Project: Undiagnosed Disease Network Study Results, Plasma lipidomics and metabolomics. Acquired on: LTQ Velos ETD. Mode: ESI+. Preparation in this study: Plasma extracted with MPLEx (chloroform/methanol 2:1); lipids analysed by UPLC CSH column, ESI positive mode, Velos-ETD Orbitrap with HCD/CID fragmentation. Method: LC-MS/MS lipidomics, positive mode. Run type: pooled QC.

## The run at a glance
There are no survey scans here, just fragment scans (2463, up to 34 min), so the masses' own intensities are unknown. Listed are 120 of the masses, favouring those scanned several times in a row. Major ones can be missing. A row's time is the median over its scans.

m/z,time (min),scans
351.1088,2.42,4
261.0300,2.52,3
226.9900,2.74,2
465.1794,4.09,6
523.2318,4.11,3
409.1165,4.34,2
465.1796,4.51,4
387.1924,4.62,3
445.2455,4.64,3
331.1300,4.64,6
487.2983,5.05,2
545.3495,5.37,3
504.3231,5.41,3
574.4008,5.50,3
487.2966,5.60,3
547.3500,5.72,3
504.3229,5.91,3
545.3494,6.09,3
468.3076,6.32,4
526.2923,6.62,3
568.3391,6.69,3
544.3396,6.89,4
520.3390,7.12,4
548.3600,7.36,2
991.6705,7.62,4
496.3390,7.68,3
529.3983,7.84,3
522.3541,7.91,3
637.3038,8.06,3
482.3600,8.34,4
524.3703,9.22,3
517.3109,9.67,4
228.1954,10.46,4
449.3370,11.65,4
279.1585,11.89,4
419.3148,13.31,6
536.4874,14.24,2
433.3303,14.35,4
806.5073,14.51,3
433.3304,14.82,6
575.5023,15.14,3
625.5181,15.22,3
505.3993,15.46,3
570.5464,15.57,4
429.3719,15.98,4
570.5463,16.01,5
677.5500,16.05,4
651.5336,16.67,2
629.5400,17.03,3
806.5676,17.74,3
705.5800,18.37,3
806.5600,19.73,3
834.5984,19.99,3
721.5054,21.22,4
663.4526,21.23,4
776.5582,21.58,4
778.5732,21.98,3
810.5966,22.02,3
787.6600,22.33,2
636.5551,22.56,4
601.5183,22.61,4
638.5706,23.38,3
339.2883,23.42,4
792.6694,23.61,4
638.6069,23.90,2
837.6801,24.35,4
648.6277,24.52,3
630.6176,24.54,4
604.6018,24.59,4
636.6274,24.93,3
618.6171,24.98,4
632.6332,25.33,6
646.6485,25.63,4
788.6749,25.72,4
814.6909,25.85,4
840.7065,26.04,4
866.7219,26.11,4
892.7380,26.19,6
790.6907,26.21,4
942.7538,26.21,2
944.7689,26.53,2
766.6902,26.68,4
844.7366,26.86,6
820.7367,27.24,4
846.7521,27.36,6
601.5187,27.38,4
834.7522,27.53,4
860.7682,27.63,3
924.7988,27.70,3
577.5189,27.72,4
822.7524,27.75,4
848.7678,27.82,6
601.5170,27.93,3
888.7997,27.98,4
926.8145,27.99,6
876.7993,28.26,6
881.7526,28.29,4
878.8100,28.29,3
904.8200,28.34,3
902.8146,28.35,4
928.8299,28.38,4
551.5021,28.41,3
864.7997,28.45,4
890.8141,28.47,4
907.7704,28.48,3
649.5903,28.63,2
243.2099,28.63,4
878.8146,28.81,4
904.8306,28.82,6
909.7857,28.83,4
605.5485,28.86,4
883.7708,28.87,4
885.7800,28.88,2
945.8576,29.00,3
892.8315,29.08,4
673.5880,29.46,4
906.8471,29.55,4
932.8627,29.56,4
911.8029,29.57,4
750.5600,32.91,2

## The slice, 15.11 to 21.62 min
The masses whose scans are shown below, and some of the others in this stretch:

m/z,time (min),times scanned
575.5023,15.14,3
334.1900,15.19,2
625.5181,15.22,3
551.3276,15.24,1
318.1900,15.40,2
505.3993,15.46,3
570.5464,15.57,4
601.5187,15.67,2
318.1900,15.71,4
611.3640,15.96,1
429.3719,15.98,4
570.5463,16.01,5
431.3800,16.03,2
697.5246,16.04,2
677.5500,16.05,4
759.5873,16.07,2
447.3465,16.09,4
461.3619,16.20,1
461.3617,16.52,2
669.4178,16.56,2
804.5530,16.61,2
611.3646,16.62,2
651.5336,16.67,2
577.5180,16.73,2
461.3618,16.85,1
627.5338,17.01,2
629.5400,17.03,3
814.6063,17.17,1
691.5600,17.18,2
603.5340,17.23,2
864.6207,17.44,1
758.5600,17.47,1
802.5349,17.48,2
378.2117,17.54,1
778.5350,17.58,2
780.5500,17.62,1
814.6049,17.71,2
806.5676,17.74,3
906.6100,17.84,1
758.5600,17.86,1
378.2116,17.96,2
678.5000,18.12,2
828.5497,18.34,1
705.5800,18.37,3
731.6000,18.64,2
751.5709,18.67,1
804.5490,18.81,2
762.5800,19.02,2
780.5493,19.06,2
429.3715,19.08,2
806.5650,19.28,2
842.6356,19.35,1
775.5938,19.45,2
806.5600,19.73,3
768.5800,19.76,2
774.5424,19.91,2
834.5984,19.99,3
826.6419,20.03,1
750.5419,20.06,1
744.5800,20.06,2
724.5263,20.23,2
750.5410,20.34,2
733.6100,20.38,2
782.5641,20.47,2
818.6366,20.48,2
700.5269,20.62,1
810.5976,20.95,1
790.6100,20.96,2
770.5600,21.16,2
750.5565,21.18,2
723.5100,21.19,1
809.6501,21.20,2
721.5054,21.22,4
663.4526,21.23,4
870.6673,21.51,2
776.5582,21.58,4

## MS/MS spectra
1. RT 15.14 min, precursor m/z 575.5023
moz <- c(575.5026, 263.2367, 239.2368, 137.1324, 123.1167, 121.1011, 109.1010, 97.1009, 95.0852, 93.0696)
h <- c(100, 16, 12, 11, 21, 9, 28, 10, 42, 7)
Ion formula C37H67O4+; adduct and structure open.
Peak assignments:
93.0696 C7H9+
95.0852 C7H11+
97.1009 C7H13+
109.1010 C8H13+
121.1011 C9H13+
123.1167 C9H15+
137.1324 C10H17+
239.2368 C16H31O+
263.2367 C18H31O+
575.5026 C37H67O4+ precursor

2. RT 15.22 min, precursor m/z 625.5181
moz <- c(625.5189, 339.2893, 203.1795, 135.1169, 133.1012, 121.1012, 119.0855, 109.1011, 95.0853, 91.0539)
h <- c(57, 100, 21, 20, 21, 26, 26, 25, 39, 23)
Likely formula C41H70O5 ([M+H-H2O]+, ion C41H69O4+). Class: Glycerolipids.
Peak assignments:
91.0539 C7H7+
95.0853 C7H11+
109.1011 C8H13+
119.0855 C9H11+
121.1012 C9H13+
133.1012 C10H13+
135.1169 C10H15+
203.1795 C15H23+
339.2893 C21H39O3+
625.5189 C41H69O4+ precursor

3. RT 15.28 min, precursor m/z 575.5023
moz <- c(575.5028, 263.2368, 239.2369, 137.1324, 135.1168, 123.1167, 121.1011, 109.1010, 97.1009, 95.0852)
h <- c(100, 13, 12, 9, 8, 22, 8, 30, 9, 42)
Ion formula C37H67O4+; adduct and structure open. Class: Glycerolipids.
Peak assignments:
95.0852 C7H11+
97.1009 C7H13+
109.1010 C8H13+
121.1011 C9H13+
123.1167 C9H15+
135.1168 C10H15+
137.1324 C10H17+
239.2369 C16H31O+
263.2368 C18H31O+
575.5028 C37H67O4+ precursor

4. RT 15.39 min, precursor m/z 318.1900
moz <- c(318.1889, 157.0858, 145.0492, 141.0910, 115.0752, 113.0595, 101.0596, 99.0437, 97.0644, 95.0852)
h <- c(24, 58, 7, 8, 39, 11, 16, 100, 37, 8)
Likely formula C15H24O6 ([M+NH4]+, ion C15H28NO6+).
Peak assignments:
95.0852 C7H11+
97.0644 C6H9O+
99.0437 C5H7O2+
101.0596 C5H9O2+
113.0595 C6H9O2+
115.0752 C6H11O2+
141.0910 C8H13O2+
145.0492 C6H9O4+
157.0858 C8H13O3+
318.1889 C15H28NO6+ precursor

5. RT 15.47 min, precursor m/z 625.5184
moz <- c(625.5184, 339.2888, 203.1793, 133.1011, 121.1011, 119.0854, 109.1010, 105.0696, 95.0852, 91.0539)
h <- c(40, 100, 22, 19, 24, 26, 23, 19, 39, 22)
Likely formula C41H70O5 ([M+H-H2O]+, ion C41H69O4+). Class: Glycerolipids.
Peak assignments:
91.0539 C7H7+
95.0852 C7H11+
105.0696 C8H9+
109.1010 C8H13+
119.0854 C9H11+
121.1011 C9H13+
133.1011 C10H13+
203.1793 C15H23+
339.2888 C21H39O3+
625.5184 C41H69O4+ precursor

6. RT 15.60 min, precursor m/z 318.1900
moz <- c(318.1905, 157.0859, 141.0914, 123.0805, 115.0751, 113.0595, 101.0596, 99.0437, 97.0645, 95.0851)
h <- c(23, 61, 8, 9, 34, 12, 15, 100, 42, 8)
Ion formula C15H28NO6+; adduct and structure open.
Peak assignments:
95.0851 C7H11+
97.0645 C6H9O+
99.0437 C5H7O2+
101.0596 C5H9O2+
113.0595 C6H9O2+
115.0751 C6H11O2+
123.0805 C8H11O+
141.0914 C8H13O2+
157.0859 C8H13O3+
318.1905 C15H28NO6+ precursor

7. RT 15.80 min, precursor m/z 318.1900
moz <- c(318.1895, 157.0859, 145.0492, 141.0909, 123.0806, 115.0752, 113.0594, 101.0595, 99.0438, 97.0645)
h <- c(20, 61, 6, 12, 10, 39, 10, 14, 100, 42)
Likely formula C15H24O6 ([M+NH4]+, ion C15H28NO6+).
Peak assignments:
97.0645 C6H9O+
99.0438 C5H7O2+
101.0595 C5H9O2+
113.0594 C6H9O2+
115.0752 C6H11O2+
123.0806 C8H11O+
141.0909 C8H13O2+
145.0492 C6H9O4+
157.0859 C8H13O3+
318.1895 C15H28NO6+ precursor

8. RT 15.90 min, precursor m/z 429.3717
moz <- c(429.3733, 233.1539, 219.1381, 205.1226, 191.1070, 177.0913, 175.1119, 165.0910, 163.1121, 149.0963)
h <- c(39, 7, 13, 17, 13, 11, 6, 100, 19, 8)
Ion formula C29H49O2+; adduct and structure open.
Peak assignments:
149.0963 C10H13O+
163.1121 C11H15O+
165.0910 C10H13O2+
175.1119 C12H15O+
177.0913 C11H13O2+
191.1070 C12H15O2+
205.1226 C13H17O2+
219.1381 C14H19O2+
233.1539 C15H21O2+
429.3733 C29H49O2+ precursor

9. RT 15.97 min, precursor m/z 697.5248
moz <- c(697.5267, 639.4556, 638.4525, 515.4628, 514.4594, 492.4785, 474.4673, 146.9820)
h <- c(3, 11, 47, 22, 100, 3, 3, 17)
[M+Na]+ of SM 32:1;O2, C37H75N2O6P.
Peak assignments:
146.9820 C2H5NaO4P+
514.4594 C32H61NNaO2+
638.4525 C34H66NNaO6P+
697.5267 C37H75N2NaO6P+ precursor

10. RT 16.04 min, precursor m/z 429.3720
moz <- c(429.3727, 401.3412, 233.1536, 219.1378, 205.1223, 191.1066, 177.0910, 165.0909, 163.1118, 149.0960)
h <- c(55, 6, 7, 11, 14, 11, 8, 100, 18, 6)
Ion formula C29H49O2+; adduct and structure open.
Peak assignments:
149.0960 C10H13O+
163.1118 C11H15O+
165.0909 C10H13O2+
177.0910 C11H13O2+
191.1066 C12H15O2+
205.1223 C13H17O2+
219.1378 C14H19O2+
233.1536 C15H21O2+
401.3412 C27H45O2+
429.3727 C29H49O2+ precursor

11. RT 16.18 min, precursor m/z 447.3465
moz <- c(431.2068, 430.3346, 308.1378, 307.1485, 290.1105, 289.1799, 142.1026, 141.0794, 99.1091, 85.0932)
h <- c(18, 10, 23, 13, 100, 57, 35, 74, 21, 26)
Best ion formula, uncertain: C28H47O4+. Some main peaks are unassigned, so the spectrum may be mixed.

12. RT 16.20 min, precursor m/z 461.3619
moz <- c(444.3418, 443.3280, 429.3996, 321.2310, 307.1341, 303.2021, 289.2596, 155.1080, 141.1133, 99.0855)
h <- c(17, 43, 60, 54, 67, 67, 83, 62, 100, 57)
Best ion formula, uncertain: C29H49O4+. A better scan would help confirm this. Some main peaks are unassigned, so the spectrum may be mixed.

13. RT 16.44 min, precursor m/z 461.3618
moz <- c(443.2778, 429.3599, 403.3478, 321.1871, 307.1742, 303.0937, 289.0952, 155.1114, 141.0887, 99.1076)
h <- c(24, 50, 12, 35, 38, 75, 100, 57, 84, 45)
Ion formula C29H49O4+; adduct and structure open. A better scan would help confirm this. Some main peaks are unassigned, so the spectrum may be mixed.

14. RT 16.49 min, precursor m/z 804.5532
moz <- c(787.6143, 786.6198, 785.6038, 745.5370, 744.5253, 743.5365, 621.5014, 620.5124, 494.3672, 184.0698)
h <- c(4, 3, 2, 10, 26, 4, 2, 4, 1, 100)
Best ion formula, uncertain: C46H79NO8P+.

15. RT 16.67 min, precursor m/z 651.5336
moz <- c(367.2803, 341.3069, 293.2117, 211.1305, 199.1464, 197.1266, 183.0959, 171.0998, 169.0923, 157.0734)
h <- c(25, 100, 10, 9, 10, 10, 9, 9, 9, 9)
Ion formula C43H71O4+; adduct and structure open. A better scan would help confirm this.

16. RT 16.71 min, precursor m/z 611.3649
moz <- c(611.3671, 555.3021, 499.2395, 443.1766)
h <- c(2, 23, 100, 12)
Best ion formula, uncertain: C40H52O3P+. Class: Benzene and substituted derivatives.
Peak assignments:
443.1766 C28H28O3P+
499.2395 C32H36O3P+
555.3021 C36H44O3P+
611.3671 C40H52O3P+ precursor
Chance of each structure for C40H51O3P [M+H]+:
10% CC(C)(C)c1ccc(OP(Oc2ccc(-c3ccccc3)cc2)Oc2ccc(C(C)(C)C)cc2C(C)(C)C)c(C(C)(C)C)c1 (in silico)
90% not listed

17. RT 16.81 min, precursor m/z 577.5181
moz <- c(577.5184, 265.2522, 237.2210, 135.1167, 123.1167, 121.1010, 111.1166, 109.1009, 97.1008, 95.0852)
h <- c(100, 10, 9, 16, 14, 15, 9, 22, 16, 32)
Ion formula C37H69O4+; adduct and structure open. Class: Glycerolipids.
Peak assignments:
95.0852 C7H11+
97.1008 C7H13+
109.1009 C8H13+
111.1166 C8H15+
121.1010 C9H13+
123.1167 C9H15+
135.1167 C10H15+
237.2210 C16H29O+
265.2522 C18H33O+
577.5184 C37H69O4+ precursor

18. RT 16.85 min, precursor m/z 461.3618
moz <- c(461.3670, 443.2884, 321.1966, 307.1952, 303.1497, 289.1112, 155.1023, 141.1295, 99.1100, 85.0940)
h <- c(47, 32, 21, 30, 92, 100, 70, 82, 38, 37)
Best ion formula, uncertain: C29H49O4+. A better scan would help confirm this. Some main peaks are unassigned, so the spectrum may be mixed.

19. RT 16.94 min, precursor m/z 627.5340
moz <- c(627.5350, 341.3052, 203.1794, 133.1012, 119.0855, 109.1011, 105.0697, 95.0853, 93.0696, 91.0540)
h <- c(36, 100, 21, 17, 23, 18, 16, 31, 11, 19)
Ion formula C41H71O4+; adduct and structure open. Class: Glycerolipids.
Peak assignments:
91.0540 C7H7+
93.0696 C7H9+
95.0853 C7H11+
105.0697 C8H9+
109.1011 C8H13+
119.0855 C9H11+
133.1012 C10H13+
203.1794 C15H23+
341.3052 C21H41O3+
627.5350 C41H71O4+ precursor

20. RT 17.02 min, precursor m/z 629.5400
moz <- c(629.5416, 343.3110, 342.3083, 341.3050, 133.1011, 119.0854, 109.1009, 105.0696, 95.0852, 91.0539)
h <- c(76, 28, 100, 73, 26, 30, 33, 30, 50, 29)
Best ion formula, uncertain: C41H71O4+. The selected precursor is its M+2 isotope peak.

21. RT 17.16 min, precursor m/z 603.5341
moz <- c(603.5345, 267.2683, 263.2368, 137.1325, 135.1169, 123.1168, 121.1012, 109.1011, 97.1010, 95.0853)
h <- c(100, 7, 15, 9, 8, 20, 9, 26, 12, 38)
Likely formula C39H72O5 ([M+H-H2O]+, ion C39H71O4+). Class: Glycerolipids.
Peak assignments:
95.0853 C7H11+
97.1010 C7H13+
109.1011 C8H13+
121.1012 C9H13+
123.1168 C9H15+
135.1169 C10H15+
137.1325 C10H17+
263.2368 C18H31O+
267.2683 C18H35O+
603.5345 C39H71O4+ precursor

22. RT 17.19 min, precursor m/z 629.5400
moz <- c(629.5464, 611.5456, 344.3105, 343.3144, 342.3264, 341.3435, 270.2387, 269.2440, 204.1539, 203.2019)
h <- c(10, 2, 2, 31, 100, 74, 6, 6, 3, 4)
Best ion formula, uncertain: C41H71O4+. The selected precursor is its M+2 isotope peak.

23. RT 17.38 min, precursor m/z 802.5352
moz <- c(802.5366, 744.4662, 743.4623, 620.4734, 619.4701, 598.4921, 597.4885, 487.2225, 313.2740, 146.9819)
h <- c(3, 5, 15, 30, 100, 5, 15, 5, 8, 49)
Likely formula C44H78NO8P ([M+Na]+, ion C44H78NNaO8P+).
Peak assignments:
146.9819 C2H5NaO4P+
313.2740 C19H37O3+
487.2225 C25H37NaO6P+
597.4885 C39H65O4+
743.4623 C41H69NaO8P+
802.5366 C44H78NNaO8P+ precursor

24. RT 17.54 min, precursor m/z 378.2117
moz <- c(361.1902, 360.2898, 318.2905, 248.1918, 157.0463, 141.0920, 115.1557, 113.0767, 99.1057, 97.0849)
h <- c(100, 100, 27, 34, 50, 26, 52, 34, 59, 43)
No formula scored well. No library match.

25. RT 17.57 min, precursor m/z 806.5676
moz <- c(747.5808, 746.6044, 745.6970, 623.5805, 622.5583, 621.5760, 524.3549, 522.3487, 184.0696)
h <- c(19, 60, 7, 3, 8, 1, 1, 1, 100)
Best ion formula, uncertain: C46H81NO8P+. A better scan would help confirm this.

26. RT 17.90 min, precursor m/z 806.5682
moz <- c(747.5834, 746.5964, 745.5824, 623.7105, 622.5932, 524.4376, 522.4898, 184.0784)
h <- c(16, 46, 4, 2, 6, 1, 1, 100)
Best ion formula, uncertain: C46H81NO8P+. Some main peaks are unassigned, so the spectrum may be mixed.

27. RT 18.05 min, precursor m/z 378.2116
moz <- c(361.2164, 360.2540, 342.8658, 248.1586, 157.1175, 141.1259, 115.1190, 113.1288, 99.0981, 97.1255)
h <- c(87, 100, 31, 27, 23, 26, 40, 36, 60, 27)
No formula scored well. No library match.

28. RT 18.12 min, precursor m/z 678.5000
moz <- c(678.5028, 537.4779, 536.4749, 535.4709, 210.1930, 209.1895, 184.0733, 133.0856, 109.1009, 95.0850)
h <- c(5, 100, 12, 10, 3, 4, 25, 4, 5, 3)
Best ion formula, uncertain: C44H69ClNO2+. A better scan would help confirm this.

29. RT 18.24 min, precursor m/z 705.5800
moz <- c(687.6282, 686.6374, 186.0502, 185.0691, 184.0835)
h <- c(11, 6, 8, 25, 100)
Best ion formula, uncertain: C40H82O7P+. A better scan would help confirm this. Some main peaks are unassigned, so the spectrum may be mixed.

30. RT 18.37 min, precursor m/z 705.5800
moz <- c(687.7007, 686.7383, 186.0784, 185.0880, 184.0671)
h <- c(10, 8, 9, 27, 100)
Best ion formula, uncertain: C40H82O7P+. A better scan would help confirm this. Some main peaks are unassigned, so the spectrum may be mixed.

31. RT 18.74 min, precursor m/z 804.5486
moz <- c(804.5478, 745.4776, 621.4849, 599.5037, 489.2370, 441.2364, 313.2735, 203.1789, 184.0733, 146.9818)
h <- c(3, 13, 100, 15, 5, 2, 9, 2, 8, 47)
Likely formula C44H80NO8P ([M+Na]+, ion C44H80NNaO8P+).
Peak assignments:
146.9818 C2H5NaO4P+
313.2735 C19H37O3+
489.2370 C25H39NaO6P+
599.5037 C39H67O4+
745.4776 C41H71NaO8P+
804.5478 C44H80NNaO8P+ precursor

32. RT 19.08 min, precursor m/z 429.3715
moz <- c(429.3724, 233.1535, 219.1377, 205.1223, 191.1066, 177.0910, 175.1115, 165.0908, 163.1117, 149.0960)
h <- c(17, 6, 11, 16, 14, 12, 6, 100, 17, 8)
Ion formula C29H49O2+; adduct and structure open. Class: Prenol lipids.
Peak assignments:
149.0960 C10H13O+
163.1117 C11H15O+
165.0908 C10H13O2+
175.1115 C12H15O+
177.0910 C11H13O2+
191.1066 C12H15O2+
205.1223 C13H17O2+
219.1377 C14H19O2+
233.1535 C15H21O2+
429.3724 C29H49O2+ precursor

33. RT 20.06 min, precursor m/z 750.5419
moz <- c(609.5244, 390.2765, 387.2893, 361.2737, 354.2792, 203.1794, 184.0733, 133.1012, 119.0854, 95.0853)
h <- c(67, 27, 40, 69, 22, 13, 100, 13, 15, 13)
Ion formula C43H77NO7P+; adduct and structure open.
Peak assignments:
95.0853 C7H11+
119.0854 C9H11+
133.1012 C10H13+
184.0733 C5H15NO4P+
203.1794 C15H23+
354.2792 C24H36NO+
361.2737 C23H37O3+
387.2893 C25H39O3+
390.2765 C20H41NO4P+
609.5244 C41H69O3+

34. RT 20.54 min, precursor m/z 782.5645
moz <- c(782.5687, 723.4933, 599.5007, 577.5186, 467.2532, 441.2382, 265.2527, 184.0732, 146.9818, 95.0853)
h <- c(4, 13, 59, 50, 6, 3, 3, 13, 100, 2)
[M+Na]+ of PC 34:1, C42H82NO8P.
Peak assignments:
146.9818 C2H5NaO4P+
467.2532 C23H41NaO6P+
577.5186 C37H69O4+
599.5007 C37H68NaO4+
723.4933 C39H73NaO8P+
782.5687 C42H82NNaO8P+ precursor

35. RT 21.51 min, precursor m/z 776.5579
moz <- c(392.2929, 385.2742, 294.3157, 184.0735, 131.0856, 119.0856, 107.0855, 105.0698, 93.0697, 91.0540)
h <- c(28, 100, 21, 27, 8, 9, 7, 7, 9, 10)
Ion formula C45H79NO7P+; adduct and structure open.
Peak assignments:
91.0540 C7H7+
93.0697 C7H9+
105.0698 C8H9+
107.0855 C8H11+
119.0856 C9H11+
131.0856 C10H11+
184.0735 C5H15NO4P+
294.3157 C20H40N+
385.2742 C25H37O3+
392.2929 C20H43NO4P+

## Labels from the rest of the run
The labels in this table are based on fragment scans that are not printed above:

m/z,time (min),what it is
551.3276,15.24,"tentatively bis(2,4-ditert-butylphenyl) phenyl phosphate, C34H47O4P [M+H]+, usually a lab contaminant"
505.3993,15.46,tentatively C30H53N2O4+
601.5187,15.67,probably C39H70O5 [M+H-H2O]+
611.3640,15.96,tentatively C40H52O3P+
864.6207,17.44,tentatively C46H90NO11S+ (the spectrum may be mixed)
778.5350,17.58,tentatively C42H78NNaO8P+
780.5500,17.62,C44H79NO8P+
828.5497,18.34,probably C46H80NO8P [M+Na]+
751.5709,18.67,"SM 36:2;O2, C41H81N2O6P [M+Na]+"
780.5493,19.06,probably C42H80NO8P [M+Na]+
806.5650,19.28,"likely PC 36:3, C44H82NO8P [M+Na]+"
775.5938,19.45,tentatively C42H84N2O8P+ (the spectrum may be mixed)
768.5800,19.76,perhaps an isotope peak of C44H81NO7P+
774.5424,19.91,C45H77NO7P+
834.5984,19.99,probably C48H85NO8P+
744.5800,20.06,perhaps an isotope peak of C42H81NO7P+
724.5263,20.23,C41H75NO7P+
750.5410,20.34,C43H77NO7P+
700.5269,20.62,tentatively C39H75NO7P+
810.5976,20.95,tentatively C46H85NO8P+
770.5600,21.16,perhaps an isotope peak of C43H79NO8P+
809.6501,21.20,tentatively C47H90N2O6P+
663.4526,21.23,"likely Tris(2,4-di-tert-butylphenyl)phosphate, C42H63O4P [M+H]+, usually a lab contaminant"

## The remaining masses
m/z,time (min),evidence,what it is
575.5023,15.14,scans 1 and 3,C37H67O4+
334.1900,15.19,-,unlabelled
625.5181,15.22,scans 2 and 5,probably C41H70O5 [M+H-H2O]+
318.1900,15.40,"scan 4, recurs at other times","probably C15H24O6 [M+NH4]+ (perhaps background, or a peak's tail)"
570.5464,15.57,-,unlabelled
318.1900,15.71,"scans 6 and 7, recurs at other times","probably C15H24O6 [M+NH4]+ (perhaps background, or a peak's tail)"
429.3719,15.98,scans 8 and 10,C29H49O2+
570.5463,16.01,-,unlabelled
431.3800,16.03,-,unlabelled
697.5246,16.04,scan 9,"SM 32:1;O2, C37H75N2O6P [M+Na]+"
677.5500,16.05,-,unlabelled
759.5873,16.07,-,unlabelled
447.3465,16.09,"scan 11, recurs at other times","tentatively C28H47O4+ (the spectrum may be mixed) (perhaps background, or a peak's tail)"
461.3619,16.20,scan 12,tentatively C29H49O4+ (the spectrum may be mixed)
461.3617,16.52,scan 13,probably C29H49O4+ (the spectrum may be mixed)
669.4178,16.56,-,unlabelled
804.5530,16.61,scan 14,tentatively C46H79NO8P+
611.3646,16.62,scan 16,tentatively C40H52O3P+
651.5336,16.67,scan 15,probably C43H71O4+
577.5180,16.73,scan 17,C37H69O4+
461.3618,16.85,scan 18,tentatively C29H49O4+ (the spectrum may be mixed)
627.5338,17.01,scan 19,C41H71O4+
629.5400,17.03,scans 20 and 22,perhaps an isotope peak of C41H71O4+
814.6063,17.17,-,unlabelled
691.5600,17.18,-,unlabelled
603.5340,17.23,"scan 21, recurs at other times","probably C39H72O5 [M+H-H2O]+ (perhaps background, or a peak's tail)"
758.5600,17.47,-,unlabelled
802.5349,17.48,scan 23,probably C44H78NO8P [M+Na]+
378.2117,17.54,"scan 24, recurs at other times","unlabelled (perhaps background, or a peak's tail)"
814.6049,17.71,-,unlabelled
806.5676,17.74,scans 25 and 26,tentatively C46H81NO8P+
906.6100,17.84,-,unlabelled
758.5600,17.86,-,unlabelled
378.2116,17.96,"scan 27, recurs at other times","unlabelled (perhaps background, or a peak's tail)"
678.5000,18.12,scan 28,tentatively C44H69ClNO2+
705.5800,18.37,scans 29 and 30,tentatively C40H82O7P+ (the spectrum may be mixed)
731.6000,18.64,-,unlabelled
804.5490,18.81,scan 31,probably C44H80NO8P [M+Na]+
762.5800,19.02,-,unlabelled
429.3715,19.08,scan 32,C29H49O2+
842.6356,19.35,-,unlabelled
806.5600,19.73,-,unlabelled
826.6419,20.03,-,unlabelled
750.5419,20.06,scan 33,C43H77NO7P+
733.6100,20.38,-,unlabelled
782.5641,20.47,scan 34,"PC 34:1, C42H82NO8P [M+Na]+"
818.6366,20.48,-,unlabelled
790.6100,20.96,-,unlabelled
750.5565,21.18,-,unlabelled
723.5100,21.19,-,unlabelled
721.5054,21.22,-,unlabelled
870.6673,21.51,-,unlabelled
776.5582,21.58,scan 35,C45H79NO7P+